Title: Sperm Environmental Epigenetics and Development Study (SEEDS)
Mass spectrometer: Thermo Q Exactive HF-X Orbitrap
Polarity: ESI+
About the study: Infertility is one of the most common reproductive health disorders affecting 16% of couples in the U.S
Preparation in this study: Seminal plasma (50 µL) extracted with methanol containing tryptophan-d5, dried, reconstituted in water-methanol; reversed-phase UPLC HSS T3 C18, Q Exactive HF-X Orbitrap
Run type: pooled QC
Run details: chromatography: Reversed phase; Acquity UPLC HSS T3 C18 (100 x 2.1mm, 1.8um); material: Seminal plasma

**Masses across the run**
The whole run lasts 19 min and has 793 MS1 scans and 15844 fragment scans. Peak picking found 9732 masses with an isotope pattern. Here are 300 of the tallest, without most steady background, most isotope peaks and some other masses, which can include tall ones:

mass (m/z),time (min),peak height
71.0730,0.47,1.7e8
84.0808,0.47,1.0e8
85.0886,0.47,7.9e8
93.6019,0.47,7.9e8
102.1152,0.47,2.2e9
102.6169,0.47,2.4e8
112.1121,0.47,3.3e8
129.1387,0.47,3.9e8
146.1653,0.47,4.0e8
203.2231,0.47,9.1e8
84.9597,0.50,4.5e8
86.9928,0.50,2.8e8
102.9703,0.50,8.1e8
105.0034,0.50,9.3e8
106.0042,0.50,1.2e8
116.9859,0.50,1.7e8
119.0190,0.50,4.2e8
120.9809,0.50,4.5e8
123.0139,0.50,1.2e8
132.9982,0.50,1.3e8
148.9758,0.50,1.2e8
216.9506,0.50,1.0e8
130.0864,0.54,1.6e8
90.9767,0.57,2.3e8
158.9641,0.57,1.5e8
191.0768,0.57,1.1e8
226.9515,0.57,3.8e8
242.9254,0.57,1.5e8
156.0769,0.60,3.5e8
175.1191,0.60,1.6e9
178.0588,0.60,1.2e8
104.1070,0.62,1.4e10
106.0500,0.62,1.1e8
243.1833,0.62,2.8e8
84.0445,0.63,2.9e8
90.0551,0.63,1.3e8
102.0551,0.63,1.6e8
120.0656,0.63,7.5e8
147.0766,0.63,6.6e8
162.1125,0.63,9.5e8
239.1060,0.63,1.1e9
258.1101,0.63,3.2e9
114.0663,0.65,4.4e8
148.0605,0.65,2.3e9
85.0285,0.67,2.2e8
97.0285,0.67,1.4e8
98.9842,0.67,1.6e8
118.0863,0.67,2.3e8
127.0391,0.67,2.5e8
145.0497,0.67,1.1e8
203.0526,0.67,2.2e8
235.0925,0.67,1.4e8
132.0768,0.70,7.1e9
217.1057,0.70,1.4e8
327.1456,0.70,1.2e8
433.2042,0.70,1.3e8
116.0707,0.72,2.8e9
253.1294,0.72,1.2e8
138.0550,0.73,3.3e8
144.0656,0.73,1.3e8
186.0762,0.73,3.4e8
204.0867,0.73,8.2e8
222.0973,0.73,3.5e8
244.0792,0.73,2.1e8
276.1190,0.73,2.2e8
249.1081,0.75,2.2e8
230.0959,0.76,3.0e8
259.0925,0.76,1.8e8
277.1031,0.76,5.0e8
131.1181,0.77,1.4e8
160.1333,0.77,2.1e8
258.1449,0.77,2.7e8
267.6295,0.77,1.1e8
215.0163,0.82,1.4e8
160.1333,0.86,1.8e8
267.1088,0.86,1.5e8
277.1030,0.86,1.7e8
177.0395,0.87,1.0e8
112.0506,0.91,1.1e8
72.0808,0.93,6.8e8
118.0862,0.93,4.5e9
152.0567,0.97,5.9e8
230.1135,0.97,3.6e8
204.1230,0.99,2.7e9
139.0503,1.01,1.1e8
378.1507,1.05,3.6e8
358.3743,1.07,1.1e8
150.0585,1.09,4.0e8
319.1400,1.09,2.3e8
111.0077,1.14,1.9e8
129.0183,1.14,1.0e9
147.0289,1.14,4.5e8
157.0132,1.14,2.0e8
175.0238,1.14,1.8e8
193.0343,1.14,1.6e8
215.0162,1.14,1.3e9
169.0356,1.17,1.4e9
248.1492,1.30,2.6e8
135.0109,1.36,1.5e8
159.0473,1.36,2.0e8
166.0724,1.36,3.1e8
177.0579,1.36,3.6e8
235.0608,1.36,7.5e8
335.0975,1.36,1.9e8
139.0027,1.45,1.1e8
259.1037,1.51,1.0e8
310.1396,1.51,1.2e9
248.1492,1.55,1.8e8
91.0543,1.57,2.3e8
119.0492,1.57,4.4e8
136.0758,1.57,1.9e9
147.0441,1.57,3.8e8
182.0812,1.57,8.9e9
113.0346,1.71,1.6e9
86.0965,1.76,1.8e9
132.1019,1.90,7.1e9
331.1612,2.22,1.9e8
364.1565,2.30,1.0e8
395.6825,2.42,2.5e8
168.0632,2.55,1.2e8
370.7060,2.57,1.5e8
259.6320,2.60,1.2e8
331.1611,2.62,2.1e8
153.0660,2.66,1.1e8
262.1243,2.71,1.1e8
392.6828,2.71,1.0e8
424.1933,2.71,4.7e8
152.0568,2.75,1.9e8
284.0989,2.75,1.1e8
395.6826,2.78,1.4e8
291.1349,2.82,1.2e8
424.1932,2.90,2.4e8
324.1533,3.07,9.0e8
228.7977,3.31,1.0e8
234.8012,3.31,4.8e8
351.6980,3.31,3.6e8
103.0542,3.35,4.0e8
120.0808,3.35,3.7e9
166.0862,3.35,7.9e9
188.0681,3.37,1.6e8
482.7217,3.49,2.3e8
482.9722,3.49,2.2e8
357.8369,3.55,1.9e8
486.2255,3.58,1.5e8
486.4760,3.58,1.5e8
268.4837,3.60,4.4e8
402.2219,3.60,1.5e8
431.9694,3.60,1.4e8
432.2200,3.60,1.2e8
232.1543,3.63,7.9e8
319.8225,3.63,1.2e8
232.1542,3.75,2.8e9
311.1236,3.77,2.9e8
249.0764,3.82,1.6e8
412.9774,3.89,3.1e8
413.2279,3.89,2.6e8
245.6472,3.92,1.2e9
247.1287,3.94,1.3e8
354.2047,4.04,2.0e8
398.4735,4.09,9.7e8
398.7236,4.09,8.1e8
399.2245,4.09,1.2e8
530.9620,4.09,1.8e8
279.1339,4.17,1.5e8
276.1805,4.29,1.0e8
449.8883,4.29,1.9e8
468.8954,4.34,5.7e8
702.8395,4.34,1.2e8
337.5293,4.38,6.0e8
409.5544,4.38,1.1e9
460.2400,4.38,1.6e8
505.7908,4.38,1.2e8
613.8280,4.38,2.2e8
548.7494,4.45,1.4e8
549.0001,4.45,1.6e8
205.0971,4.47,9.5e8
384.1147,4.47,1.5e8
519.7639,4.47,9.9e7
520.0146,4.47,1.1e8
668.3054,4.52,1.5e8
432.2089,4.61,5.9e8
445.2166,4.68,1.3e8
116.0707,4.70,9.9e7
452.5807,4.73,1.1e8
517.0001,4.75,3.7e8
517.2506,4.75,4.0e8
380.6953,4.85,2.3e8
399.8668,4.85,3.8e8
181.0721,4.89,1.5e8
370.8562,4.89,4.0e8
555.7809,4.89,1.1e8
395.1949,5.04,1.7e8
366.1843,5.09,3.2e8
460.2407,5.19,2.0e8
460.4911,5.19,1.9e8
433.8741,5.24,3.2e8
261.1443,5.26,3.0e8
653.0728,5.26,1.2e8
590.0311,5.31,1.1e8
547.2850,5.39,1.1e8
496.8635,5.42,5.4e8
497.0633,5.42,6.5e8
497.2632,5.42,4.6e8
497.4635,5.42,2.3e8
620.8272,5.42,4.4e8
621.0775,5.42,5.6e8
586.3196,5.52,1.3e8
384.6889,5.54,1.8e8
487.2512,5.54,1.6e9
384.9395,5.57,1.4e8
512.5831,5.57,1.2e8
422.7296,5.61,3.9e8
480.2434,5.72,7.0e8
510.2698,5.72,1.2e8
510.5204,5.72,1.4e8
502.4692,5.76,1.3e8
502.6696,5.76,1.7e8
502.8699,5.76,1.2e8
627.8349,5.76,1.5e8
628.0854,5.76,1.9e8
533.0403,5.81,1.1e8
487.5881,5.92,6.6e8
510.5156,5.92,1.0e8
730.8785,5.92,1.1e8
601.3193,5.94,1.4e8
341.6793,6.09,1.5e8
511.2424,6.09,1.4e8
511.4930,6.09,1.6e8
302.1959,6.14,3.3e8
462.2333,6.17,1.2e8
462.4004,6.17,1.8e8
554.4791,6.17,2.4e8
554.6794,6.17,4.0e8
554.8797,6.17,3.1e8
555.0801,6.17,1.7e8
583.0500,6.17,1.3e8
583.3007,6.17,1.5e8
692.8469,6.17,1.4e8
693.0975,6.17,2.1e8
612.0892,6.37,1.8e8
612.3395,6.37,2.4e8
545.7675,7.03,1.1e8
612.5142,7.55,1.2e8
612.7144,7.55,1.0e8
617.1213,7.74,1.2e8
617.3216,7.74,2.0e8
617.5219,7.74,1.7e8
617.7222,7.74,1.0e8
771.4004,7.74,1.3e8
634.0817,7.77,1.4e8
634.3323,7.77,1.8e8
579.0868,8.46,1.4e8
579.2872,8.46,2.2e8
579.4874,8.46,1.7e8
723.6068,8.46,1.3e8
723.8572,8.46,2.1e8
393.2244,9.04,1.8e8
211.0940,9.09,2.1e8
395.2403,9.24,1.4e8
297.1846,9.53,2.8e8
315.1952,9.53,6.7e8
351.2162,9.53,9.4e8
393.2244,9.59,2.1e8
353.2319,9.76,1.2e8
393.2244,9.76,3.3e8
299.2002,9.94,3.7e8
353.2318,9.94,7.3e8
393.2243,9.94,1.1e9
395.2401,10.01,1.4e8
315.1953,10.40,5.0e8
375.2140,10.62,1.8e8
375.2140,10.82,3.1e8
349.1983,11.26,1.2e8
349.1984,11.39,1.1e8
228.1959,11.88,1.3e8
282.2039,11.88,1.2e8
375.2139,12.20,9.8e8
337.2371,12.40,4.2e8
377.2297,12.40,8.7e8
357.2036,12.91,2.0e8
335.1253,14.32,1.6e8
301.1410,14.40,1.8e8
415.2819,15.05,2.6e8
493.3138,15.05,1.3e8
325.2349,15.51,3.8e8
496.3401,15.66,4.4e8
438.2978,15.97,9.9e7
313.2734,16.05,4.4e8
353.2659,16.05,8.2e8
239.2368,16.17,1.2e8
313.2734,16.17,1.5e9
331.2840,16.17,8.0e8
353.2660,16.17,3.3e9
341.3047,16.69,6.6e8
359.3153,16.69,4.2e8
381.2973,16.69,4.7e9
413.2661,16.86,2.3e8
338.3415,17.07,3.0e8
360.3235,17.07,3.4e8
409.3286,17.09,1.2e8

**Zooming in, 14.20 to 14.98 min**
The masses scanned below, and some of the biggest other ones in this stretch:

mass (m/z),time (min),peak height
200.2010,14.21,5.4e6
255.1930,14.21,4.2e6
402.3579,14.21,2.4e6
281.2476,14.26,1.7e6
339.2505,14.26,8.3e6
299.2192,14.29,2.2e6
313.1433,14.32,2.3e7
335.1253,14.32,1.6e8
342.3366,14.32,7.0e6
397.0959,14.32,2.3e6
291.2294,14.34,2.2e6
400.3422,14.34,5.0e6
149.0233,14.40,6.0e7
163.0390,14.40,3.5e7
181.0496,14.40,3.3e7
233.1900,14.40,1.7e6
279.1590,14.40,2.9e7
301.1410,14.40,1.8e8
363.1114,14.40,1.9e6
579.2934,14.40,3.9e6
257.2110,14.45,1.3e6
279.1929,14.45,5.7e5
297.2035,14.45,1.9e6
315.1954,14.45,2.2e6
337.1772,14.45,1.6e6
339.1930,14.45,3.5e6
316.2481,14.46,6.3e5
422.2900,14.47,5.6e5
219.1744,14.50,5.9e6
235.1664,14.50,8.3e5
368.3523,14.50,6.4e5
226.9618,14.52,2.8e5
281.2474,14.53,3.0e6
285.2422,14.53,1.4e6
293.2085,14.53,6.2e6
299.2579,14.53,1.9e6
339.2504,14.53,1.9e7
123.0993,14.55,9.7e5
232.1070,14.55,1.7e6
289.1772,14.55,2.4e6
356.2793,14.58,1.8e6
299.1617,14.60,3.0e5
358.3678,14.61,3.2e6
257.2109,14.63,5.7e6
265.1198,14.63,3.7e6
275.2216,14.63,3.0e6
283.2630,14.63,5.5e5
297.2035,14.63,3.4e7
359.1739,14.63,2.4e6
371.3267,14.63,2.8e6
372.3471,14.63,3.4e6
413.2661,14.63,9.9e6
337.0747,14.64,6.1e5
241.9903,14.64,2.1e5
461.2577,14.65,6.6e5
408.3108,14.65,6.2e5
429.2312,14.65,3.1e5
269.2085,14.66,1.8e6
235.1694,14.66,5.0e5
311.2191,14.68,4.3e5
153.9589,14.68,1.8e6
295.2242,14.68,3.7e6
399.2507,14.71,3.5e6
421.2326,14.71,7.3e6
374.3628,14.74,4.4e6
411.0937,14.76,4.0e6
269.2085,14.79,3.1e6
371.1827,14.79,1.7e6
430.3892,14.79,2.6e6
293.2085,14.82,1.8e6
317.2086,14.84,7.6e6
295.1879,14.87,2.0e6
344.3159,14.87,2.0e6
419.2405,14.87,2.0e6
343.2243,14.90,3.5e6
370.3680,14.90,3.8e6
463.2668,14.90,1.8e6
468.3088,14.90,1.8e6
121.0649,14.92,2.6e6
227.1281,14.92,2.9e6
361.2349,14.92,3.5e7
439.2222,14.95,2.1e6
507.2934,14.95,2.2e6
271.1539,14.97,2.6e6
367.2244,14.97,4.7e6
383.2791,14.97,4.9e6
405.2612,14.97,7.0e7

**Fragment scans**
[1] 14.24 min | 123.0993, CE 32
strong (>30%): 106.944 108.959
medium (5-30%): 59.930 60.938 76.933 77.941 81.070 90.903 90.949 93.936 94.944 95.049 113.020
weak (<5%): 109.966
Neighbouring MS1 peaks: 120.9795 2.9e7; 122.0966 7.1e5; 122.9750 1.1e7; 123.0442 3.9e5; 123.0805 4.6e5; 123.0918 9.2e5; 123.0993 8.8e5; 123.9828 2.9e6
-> No confident formula. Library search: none. The spectrum may be mixed.

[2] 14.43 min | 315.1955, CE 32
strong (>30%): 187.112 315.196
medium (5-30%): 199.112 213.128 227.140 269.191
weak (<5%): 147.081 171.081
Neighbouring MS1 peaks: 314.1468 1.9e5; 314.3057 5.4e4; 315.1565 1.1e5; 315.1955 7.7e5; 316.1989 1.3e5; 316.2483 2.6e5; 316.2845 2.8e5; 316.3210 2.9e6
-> [M+H]+, C20H26O3, CC(C)c1ccc2c(c1)C(=O)CC1C(C)(C(=O)O)CCCC21C, 1,4a-dimethyl-9-oxo-7-propan-2-yl-3,4,10,10a-tetrahydro-2H-phenanthrene-1-carboxylic acid [level 2]. Belongs to Prenol lipids.
Peaks:
- 147.081 C10H11O+
- 171.081 C12H11O+
- 187.112 C13H15O+
- 199.112 C14H15O+
- 213.128 C15H17O+
- 269.191 C19H25O+ (loss of CH2O2)
- 315.196 C20H27O3+ (precursor)

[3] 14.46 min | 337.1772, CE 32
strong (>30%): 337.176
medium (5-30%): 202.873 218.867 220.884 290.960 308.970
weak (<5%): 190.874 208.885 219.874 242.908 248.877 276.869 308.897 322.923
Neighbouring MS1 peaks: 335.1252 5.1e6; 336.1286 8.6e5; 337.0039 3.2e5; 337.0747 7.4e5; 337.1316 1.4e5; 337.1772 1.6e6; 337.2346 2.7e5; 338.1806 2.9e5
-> Elutes with scan 2, and together they fit one molecule, C20H26O3, as [M+H]+ there and [M+Na]+ here. From this scan alone: Best ion formula, uncertain: C17H30KO4+. This ion alone may not settle the call. The spectrum may be mixed.

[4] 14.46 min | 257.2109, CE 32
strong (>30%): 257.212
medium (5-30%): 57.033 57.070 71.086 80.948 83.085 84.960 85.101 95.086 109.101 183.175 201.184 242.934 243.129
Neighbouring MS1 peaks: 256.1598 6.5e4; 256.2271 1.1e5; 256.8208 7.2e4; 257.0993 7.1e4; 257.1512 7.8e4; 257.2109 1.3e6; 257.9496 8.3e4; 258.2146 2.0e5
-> Ion formula C15H29O3+; adduct and structure open. (p = 1.00). Likely class: Glycerolipids.
Peaks:
- 57.033 C3H5O+
- 57.070 C4H9+
- 71.086 C5H11+
- 83.085 C6H11+
- 85.101 C6H13+
- 95.086 C7H11+
- 109.101 C8H13+
- 183.175 C12H23O+ (loss of C3H6O2)
- 257.212 C15H29O3+ (precursor)

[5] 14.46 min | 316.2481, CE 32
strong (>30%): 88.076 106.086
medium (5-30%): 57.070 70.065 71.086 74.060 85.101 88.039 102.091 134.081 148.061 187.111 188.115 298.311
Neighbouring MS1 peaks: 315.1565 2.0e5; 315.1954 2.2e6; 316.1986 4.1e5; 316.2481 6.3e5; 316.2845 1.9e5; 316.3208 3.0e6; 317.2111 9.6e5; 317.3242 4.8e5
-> Best ion formula, uncertain: C17H34NO4+. (p = 0.81) The spectrum may be mixed.
Peaks:
- 57.070 C4H9+
- 70.065 C4H8N+
- 71.086 C5H11+
- 74.060 C3H8NO+
- 85.101 C6H13+
- 88.039 C3H6NO2+
- 88.076 C4H10NO+
- 102.091 C5H12NO+
- 106.086 C4H12NO2+
- 134.081 C5H12NO3+
- 148.061 C5H10NO4+

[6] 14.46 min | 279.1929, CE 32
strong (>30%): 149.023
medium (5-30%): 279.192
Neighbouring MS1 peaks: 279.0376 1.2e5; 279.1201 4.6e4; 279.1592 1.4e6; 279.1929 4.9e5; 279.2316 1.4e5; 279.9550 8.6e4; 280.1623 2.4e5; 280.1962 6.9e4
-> Ion formula C15H28NaO3+; adduct and structure open. This ion alone may not settle the call. The spectrum may be mixed.

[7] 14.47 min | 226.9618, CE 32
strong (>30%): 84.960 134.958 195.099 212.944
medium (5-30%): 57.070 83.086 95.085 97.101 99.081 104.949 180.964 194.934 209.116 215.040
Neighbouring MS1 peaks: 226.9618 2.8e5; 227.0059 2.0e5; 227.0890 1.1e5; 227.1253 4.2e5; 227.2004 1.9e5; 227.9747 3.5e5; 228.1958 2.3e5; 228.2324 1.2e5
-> No confident formula. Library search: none. The spectrum may be mixed.

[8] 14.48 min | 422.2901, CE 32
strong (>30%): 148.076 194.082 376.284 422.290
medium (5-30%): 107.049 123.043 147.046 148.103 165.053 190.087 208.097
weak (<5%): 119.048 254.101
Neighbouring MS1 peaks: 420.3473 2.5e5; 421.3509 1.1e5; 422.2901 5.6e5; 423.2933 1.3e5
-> [M+H]+ of C24H39NO5; a weak lead is CCCCCCCCCCCCOC(=O)CCNC(Cc1ccc(O)cc1)C(=O)O or something close to it. (p = 0.67). Likely class: Carboxylic acids and derivatives.
Peaks:
- 107.049 C7H7O+
- 123.043 C7H7O2+
- 148.076 C9H10NO+
- 190.087 C11H12NO2+
- 194.082 C10H12NO3+
- 208.097 C11H14NO3+
- 376.284 C23H38NO3+ (loss of CH2O2)
- 422.290 C24H40NO5+ (precursor)

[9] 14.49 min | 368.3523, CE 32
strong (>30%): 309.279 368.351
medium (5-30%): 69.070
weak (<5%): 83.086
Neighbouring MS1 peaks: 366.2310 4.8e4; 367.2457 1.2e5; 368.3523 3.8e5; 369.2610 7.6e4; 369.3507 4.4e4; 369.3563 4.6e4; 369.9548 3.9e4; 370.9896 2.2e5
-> A weak lead: FA 18:1 ester of choline, C23H46NO2, [M]+. (p = 0.64).
Peaks:
- 69.070 C5H9+
- 83.086 C6H11+
- 309.279 C20H37O2+ (loss of C3H9N)
- 368.351 C23H46NO2+ (precursor)

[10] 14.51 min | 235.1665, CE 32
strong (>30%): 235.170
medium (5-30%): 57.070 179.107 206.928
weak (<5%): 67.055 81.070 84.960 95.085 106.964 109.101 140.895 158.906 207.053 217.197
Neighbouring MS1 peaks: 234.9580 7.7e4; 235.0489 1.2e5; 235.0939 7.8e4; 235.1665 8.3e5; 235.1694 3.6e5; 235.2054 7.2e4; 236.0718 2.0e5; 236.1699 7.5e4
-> Ion formula C15H23O2+; adduct and structure open. (p = 0.92).
Structure candidates for C15H22O2 [M+H]+, most likely first:
- 3,5-Ditert-butyl-4-hydroxybenzaldehyde, CC(C)(C)c1cc(C=O)cc(C(C)(C)C)c1O, p=0.07
- 3,5-Di-tert-butylsalicylaldehyde, CC(C)(C)c1cc(C=O)c(O)c(C(C)(C)C)c1, p=0.04
- other, p=0.89
Peaks:
- 57.070 C4H9+
- 67.055 C5H7+
- 81.070 C6H9+
- 95.085 C7H11+
- 109.101 C8H13+
- 179.107 C11H15O2+ (loss of C4H8)
- 235.170 C15H23O2+ (precursor)

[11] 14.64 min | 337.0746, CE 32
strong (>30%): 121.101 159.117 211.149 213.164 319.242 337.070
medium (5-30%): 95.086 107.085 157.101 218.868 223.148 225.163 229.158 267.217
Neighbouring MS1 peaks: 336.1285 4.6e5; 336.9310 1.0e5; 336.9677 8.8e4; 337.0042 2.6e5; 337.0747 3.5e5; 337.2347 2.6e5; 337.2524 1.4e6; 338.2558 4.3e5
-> By mass alone: 159.117 C12H15+, 157.101 C12H13+, 121.101 C9H13+, 107.085 C8H11+, 95.086 C7H11+. No confident formula. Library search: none. The spectrum may be mixed.

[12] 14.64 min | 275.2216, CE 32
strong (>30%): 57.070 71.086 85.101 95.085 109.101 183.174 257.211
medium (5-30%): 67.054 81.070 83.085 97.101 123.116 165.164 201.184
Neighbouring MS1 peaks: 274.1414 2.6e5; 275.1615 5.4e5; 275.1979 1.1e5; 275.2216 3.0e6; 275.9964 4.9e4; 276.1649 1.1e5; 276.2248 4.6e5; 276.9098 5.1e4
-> [M+H]+ of MG 12:0, C15H30O4. (p = 0.93).
Peaks:
- 57.070 C4H9+
- 67.054 C5H7+
- 71.086 C5H11+
- 81.070 C6H9+
- 83.085 C6H11+
- 85.101 C6H13+
- 95.085 C7H11+
- 97.101 C7H13+
- 109.101 C8H13+
- 123.116 C9H15+
- 165.164 C12H21+
- 183.174 C12H23O+ (loss of C3H8O3)
- 257.211 C15H29O3+ (loss of H2O)

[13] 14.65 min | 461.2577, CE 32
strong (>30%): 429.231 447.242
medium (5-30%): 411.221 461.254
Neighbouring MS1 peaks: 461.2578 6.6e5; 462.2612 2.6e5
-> Losses from the precursor: CH4O to 429.231. Ranked ion formulas (unconfirmed): C24H37N4O3S+ 0.22. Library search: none.

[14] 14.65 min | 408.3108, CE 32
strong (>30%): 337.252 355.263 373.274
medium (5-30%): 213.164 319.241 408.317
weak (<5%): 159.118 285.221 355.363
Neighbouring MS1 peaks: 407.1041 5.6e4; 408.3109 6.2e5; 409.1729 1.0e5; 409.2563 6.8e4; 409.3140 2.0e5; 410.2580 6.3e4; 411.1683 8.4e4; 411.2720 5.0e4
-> Likely formula C24H38O4 ([M+NH4]+, ion C24H42NO4+). (p = 0.95). Likely class: Steroids and steroid derivatives.
Structure candidates for C24H38O4 [M+NH4]+, most likely first:
- 12alpha-hydroxy-3-oxo-5beta-cholan-24-oate, CC(CCC(=O)O)C1CCC2C3CCC4CC(=O)CCC4(C)C3CC(O)C12C, p=0.28
- 7alpha-hydroxy-3-oxo-5beta-cholan-24-oate, CC(CCC(=O)O)C1CCC2C3C(O)CC4CC(=O)CCC4(C)C3CCC12C, p=0.21
- CC(CCC(=O)O)C1CCC2C3CC(=O)C4CC(O)CCC4(C)C3CCC12C, p=0.03
- other, p=0.48
Peaks:
- 159.118 C12H15+
- 213.164 C16H21+
- 319.241 C24H31+
- 337.252 C24H33O+
- 355.263 C24H35O2+ (loss of 2 H2O + NH3)
- 373.274 C24H37O3+ (loss of H2O + NH3)

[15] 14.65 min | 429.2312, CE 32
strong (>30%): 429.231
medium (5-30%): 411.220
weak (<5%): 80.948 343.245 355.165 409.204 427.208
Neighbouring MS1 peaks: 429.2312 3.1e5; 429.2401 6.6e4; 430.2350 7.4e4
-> Losses from the precursor: H2O to 411.220. Ranked ion formulas (unconfirmed): C22H37O6S+ 0.12. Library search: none.

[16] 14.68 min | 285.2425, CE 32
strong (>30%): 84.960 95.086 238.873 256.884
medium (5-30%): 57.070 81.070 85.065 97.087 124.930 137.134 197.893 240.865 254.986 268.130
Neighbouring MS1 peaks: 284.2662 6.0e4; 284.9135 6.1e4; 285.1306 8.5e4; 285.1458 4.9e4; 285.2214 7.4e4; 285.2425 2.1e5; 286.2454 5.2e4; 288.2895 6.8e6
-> Ion formula C17H33O3+; adduct and structure open. The spectrum may be mixed.

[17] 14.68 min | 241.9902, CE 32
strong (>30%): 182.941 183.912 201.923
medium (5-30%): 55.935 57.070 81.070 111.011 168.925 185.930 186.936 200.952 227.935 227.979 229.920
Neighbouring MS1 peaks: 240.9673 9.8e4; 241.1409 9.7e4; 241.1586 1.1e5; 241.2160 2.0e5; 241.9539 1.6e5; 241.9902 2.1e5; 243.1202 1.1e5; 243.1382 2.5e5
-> Likely inorganic or metal-containing ion. (p = 0.80) The spectrum may be mixed.

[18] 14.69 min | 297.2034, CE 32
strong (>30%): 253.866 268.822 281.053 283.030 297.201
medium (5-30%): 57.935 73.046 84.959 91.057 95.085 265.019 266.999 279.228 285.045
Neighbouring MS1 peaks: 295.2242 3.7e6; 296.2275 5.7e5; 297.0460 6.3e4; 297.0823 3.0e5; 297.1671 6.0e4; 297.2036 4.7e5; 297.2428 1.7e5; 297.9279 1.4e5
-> Elutes with scan 12, and the two masses fit one molecule, C15H30O4, as [M+H]+ there and [M+Na]+ here. Without that clue: Likely siloxane background ion. A better scan would help confirm this. (p = 0.93) The spectrum may be mixed.

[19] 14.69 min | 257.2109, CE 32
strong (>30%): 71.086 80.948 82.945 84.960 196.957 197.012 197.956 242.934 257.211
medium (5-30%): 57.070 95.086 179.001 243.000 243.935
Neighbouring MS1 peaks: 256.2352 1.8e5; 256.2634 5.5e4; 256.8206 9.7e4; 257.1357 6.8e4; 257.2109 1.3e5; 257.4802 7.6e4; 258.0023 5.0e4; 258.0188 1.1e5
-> Appears at about the same time as scan 12, and the two masses fit one molecule, C15H30O4, as [M+H]+ there and [M+H-H2O]+ here. That would make the ion C15H29O3+.

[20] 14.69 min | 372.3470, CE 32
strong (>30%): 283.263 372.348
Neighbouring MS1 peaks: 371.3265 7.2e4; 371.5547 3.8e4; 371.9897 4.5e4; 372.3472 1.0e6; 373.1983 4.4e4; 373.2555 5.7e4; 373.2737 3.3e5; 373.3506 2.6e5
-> [M]+ of C22H46NO3; probably 2-hexadecanoyloxyethyl-(2-hydroxyethyl)-dimethylazanium, CCCCCCCCCCCCCCCC(=O)OCC[N+](C)(C)CCO or a near isomer. (p = 0.72). Likely class: Organonitrogen compounds.
Peaks:
- 283.263 C18H35O2+ (loss of C4H11NO)
- 372.348 C22H46NO3+ (precursor)

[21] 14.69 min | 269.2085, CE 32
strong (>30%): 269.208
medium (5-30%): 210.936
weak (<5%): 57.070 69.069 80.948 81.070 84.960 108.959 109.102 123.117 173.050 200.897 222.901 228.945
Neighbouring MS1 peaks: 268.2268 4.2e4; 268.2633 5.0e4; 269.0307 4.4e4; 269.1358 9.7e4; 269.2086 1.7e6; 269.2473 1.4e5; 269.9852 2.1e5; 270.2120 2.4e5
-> By mass alone: 69.069 C5H9+, 57.070 C4H9+. No confident formula. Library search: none.

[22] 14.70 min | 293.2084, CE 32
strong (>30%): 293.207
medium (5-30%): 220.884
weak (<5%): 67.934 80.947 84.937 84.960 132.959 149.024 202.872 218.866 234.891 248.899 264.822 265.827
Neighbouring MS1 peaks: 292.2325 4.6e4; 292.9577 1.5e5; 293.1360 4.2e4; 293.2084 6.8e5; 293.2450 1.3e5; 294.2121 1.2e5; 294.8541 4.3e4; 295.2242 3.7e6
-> Likely inorganic or metal-containing ion. (p = 0.80)

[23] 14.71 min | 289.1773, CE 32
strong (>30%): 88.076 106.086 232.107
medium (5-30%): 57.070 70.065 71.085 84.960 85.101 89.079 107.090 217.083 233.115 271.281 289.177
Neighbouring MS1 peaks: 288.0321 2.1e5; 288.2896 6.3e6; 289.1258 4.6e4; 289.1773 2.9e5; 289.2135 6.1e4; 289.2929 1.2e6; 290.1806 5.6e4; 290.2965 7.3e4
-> By mass alone: 106.086 C4H12NO2+, 88.076 C4H10NO+, 85.101 C6H13+, 71.085 C5H11+, 70.065 C4H8N+, 57.070 C4H9+. Often a marker: 70.065 (proline immonium); isomers are possible. No confident formula. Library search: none. The spectrum may be mixed.

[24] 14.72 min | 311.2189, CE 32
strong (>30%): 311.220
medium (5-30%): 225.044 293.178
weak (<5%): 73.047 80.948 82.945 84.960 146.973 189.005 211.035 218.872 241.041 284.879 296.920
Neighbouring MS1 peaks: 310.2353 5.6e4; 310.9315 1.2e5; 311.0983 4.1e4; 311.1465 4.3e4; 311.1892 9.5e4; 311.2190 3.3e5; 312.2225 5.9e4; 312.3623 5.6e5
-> Best ion formula, uncertain: C16H32NaO4+. A better scan would help confirm this.

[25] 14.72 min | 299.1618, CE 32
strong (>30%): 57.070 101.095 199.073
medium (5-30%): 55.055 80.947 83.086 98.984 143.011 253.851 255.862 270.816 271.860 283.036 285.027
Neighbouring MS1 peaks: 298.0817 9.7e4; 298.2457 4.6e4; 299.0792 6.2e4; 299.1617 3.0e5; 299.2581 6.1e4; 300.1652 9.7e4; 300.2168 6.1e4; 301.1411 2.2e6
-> By mass alone: 83.086 C6H11+, 57.070 C4H9+, 55.055 C4H7+. No confident formula. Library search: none.

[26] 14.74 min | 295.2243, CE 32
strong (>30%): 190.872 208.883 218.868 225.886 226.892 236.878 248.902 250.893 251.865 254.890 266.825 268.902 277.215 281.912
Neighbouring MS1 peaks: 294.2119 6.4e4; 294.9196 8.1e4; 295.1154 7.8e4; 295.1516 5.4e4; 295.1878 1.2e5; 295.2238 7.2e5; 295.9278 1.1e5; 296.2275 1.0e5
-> Losses from the precursor: H2O to 277.215. No confident formula. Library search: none.

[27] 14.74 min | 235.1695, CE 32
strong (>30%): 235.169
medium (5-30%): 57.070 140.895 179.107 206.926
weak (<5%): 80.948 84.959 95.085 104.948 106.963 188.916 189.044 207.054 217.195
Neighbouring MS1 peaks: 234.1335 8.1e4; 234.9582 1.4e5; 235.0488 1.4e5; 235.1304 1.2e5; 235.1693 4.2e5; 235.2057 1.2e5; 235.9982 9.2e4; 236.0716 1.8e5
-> Ion formula C15H23O2+; adduct and structure open. The spectrum may be mixed.

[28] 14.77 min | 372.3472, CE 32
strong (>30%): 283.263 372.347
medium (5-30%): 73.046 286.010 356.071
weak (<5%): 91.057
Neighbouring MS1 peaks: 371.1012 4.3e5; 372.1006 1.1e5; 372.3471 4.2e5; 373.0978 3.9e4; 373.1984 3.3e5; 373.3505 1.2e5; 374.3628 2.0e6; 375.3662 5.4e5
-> Ion formula C22H46NO3+; adduct and structure open. A better scan would help confirm this. (p = 0.92).
Structure candidates, most likely first:
- 2-hexadecanoyloxyethyl-(2-hydroxyethyl)-dimethylazanium, CCCCCCCCCCCCCCCC(=O)OCC[N+](C)(C)CCO as [M]+, p=0.12
- 6-heptadecyl-4-hydroxyoxan-2-one, CCCCCCCCCCCCCCCCCC1CC(O)CC(=O)O1 as [M+NH4]+, p=0.03
- other, p=0.85
Peaks:
- 283.263 C18H35O2+ (loss of C4H11NO)
- 372.347 C22H46NO3+ (precursor)

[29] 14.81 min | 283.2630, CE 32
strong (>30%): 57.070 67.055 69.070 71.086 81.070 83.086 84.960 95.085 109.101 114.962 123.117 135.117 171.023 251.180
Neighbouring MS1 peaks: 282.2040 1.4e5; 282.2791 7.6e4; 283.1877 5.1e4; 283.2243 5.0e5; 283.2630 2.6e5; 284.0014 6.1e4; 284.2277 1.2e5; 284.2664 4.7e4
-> Appears at about the same time as scan 20, which has this ion among its fragments, so it may be a piece formed before the scan. Going by this scan only: Ion formula C18H35O2+; adduct and structure open. (p = 1.00). Likely class: Fatty Acyls.
Peaks:
- 57.070 C4H9+
- 67.055 C5H7+
- 69.070 C5H9+
- 71.086 C5H11+
- 81.070 C6H9+
- 83.086 C6H11+
- 95.085 C7H11+
- 109.101 C8H13+
- 123.117 C9H15+
- 135.117 C10H15+

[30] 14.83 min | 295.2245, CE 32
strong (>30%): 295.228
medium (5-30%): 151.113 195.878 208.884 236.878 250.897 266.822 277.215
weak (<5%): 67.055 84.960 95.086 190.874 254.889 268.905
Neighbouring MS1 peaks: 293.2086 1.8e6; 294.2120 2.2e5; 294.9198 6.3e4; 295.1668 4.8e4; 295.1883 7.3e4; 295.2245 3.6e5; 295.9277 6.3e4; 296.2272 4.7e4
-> Losses from the precursor: H2O to 277.215. By mass alone: 95.086 C7H11+, 67.055 C5H7+. No confident formula. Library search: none.

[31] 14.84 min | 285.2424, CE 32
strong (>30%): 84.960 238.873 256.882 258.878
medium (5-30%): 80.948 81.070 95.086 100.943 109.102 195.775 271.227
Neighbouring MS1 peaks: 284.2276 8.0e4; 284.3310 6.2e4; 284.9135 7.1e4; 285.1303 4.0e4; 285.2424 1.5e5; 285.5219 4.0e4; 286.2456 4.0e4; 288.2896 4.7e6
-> Ion formula C17H33O3+; adduct and structure open. A better scan would help confirm this. Much of the strong signal is not assigned to this ion. The spectrum may be mixed.

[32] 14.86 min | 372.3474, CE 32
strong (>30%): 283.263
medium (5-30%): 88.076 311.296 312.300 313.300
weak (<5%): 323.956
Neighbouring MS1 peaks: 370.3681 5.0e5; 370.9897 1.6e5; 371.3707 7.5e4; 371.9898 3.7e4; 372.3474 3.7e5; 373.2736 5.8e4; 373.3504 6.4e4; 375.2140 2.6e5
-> Ion formula C22H46NO3+; adduct and structure open. (p = 0.94).
Structure candidates, most likely first:
- 2-hexadecanoyloxyethyl-(2-hydroxyethyl)-dimethylazanium, CCCCCCCCCCCCCCCC(=O)OCC[N+](C)(C)CCO as [M]+, p=0.15
- 6-heptadecyl-4-hydroxyoxan-2-one, CCCCCCCCCCCCCCCCCC1CC(O)CC(=O)O1 as [M+NH4]+, p=0.04
- other, p=0.81
Peaks:
- 88.076 C4H10NO+
- 283.263 C18H35O2+ (loss of C4H11NO)

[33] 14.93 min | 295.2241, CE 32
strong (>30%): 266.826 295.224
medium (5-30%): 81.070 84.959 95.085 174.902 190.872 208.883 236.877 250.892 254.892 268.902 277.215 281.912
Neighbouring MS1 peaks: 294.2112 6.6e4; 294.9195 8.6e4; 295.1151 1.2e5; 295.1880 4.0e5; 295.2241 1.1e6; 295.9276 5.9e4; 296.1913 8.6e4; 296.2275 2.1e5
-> By mass alone: 95.085 C7H11+, 81.070 C6H9+. No confident formula. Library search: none.

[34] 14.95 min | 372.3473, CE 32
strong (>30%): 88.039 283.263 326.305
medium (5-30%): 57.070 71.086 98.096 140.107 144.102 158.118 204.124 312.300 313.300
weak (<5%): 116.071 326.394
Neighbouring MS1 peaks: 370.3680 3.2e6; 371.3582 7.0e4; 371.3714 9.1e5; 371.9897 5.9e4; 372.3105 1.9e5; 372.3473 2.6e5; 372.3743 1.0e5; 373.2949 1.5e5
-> Ion formula C22H46NO3+; adduct and structure open. (p = 0.94).
Peaks:
- 57.070 C4H9+
- 71.086 C5H11+
- 88.039 C3H6NO2+
- 98.096 C6H12N+
- 116.071 C5H10NO2+
- 140.107 C8H14NO+
- 144.102 C7H14NO2+
- 158.118 C8H16NO2+
- 283.263 C18H35O2+ (loss of C4H11NO)
- 326.305 C20H40NO2+ (loss of C2H6O)

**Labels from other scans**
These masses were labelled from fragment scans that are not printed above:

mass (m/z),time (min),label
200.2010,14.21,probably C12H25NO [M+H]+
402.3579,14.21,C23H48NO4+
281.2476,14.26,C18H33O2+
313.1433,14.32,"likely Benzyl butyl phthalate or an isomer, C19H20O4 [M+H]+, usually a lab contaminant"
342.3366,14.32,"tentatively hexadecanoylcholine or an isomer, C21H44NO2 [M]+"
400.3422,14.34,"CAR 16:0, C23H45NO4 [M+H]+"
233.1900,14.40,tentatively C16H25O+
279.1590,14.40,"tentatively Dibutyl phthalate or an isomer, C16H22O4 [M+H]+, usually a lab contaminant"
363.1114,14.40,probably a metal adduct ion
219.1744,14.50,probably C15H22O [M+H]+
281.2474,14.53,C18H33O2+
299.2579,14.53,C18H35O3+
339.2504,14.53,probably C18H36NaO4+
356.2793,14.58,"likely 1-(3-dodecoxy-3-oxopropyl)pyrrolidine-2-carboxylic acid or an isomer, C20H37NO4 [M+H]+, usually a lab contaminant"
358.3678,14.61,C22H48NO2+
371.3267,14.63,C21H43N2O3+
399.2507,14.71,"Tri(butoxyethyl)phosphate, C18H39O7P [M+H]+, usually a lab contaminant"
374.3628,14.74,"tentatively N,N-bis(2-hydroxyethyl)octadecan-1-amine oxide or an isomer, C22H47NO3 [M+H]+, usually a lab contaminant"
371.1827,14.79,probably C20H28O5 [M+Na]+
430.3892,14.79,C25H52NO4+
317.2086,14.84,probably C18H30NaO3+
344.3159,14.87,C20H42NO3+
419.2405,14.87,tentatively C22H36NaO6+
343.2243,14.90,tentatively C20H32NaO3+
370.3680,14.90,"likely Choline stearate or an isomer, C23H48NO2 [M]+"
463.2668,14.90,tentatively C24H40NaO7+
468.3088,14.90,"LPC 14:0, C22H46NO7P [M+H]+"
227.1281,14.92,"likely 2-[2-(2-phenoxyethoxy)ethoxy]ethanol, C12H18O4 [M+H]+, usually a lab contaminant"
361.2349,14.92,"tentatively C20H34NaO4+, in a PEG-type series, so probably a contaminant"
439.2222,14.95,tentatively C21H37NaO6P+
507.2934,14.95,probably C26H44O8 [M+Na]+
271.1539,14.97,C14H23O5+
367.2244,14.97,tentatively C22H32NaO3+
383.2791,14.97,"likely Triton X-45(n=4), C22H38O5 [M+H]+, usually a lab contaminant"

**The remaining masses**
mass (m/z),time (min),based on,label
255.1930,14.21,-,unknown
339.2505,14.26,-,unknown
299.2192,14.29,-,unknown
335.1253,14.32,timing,"probably [M+Na]+ of the molecule that gives 313.1433 (likely Benzyl butyl phthalate or an isomer), usually a lab contaminant"
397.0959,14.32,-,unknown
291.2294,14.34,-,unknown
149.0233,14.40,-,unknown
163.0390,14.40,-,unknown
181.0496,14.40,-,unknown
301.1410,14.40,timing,"probably [M+Na]+ of the molecule that gives 279.1590 (tentatively Dibutyl phthalate or an isomer), usually a lab contaminant"
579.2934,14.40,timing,"probably [2M+Na]+ of the molecule that gives 279.1590 (tentatively Dibutyl phthalate or an isomer), usually a lab contaminant"
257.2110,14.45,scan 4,C15H29O3+
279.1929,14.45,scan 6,probably C15H28NaO3+ (the spectrum may be mixed)
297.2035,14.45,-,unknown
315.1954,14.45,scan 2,"putatively 1,4a-dimethyl-9-oxo-7-propan-2-yl-3,4,10,10a-tetrahydro-2H-phenanthrene-1-carboxylic acid, C20H26O3 [M+H]+"
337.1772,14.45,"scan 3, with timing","tentatively C17H30KO4+ (the spectrum may be mixed), though it may just be [M+Na]+ of the molecule that gives 315.1954 (C20H26O3)"
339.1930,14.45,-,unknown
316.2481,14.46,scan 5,tentatively C17H34NO4+ (the spectrum may be mixed)
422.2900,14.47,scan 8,"tentatively CCCCCCCCCCCCOC(=O)CCNC(Cc1ccc(O)cc1)C(=O)O or an isomer, C24H39NO5 [M+H]+"
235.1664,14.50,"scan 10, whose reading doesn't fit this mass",unknown
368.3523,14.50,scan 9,"tentatively FA 18:1 ester of choline, C23H46NO2 [M]+"
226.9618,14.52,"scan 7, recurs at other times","unknown (perhaps background, or a peak's tail)"
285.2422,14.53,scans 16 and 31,probably C17H33O3+ (the spectrum may be mixed)
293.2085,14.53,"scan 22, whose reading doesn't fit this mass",unknown
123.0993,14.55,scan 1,unknown
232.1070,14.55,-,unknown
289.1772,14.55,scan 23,unknown
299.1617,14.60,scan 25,unknown
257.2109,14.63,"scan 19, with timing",probably [M+H-H2O]+ of the molecule that gives 275.2216 (MG 12:0)
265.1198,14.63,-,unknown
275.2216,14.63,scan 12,"MG 12:0, C15H30O4 [M+H]+"
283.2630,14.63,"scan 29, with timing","C18H35O2+, probably an in-source fragment of the molecule that gives 372.3471 (C22H46NO3)"
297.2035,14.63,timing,probably [M+Na]+ of the molecule that gives 275.2216 (MG 12:0)
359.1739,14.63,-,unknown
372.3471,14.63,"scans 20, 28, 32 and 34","likely 2-hexadecanoyloxyethyl-(2-hydroxyethyl)-dimethylazanium or an isomer, C22H46NO3 [M]+"
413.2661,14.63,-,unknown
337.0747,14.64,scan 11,unknown
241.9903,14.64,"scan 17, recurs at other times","probably an inorganic or metal-containing ion (perhaps background, or a peak's tail)"
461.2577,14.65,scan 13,unknown
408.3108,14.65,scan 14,probably C24H38O4 [M+NH4]+
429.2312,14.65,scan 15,unknown
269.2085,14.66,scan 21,unknown
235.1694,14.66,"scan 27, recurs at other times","probably C15H23O2+ (the spectrum may be mixed) (perhaps background, or a peak's tail)"
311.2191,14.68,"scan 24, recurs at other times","tentatively C16H32NaO4+ (perhaps background, or a peak's tail)"
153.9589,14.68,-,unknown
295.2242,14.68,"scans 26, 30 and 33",unknown
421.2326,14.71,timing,"probably [M+Na]+ of the molecule that gives 399.2507 (Tri(butoxyethyl)phosphate), usually a lab contaminant"
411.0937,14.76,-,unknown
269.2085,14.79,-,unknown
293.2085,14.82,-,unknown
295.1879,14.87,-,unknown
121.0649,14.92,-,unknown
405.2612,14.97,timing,"probably [M+Na]+ of the molecule that gives 383.2791 (likely Triton X-45(n=4)), usually a lab contaminant"

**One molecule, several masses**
- At 14.32 min, 2 masses probably come from one molecule, likely Benzyl butyl phthalate or an isomer (C19H20O4), usually a lab contaminant: 313.1433 [M+H]+ and 335.1253 [M+Na]+.
- At 14.40 min, 3 masses probably come from one molecule, tentatively Dibutyl phthalate or an isomer (C16H22O4), usually a lab contaminant: 279.1590 [M+H]+, 301.1410 [M+Na]+ and 579.2934 [2M+Na]+.
- At 14.63 min, 2 masses probably come from one molecule, likely 2-hexadecanoyloxyethyl-(2-hydroxyethyl)-dimethylazanium or an isomer (C22H46NO3): 372.3471 [M]+ and 283.2630 fragment.
- At 14.63 min, 3 masses probably come from one molecule, MG 12:0 (C15H30O4): 275.2216 [M+H]+, 297.2035 [M+Na]+ and 257.2109 [M+H-H2O]+.
- At 14.71 min, 2 masses probably come from one molecule, Tri(butoxyethyl)phosphate (C18H39O7P), usually a lab contaminant: 399.2507 [M+H]+ and 421.2326 [M+Na]+.
- At 14.97 min, 2 masses probably come from one molecule, likely Triton X-45(n=4) (C22H38O5), usually a lab contaminant: 383.2791 [M+H]+ and 405.2612 [M+Na]+.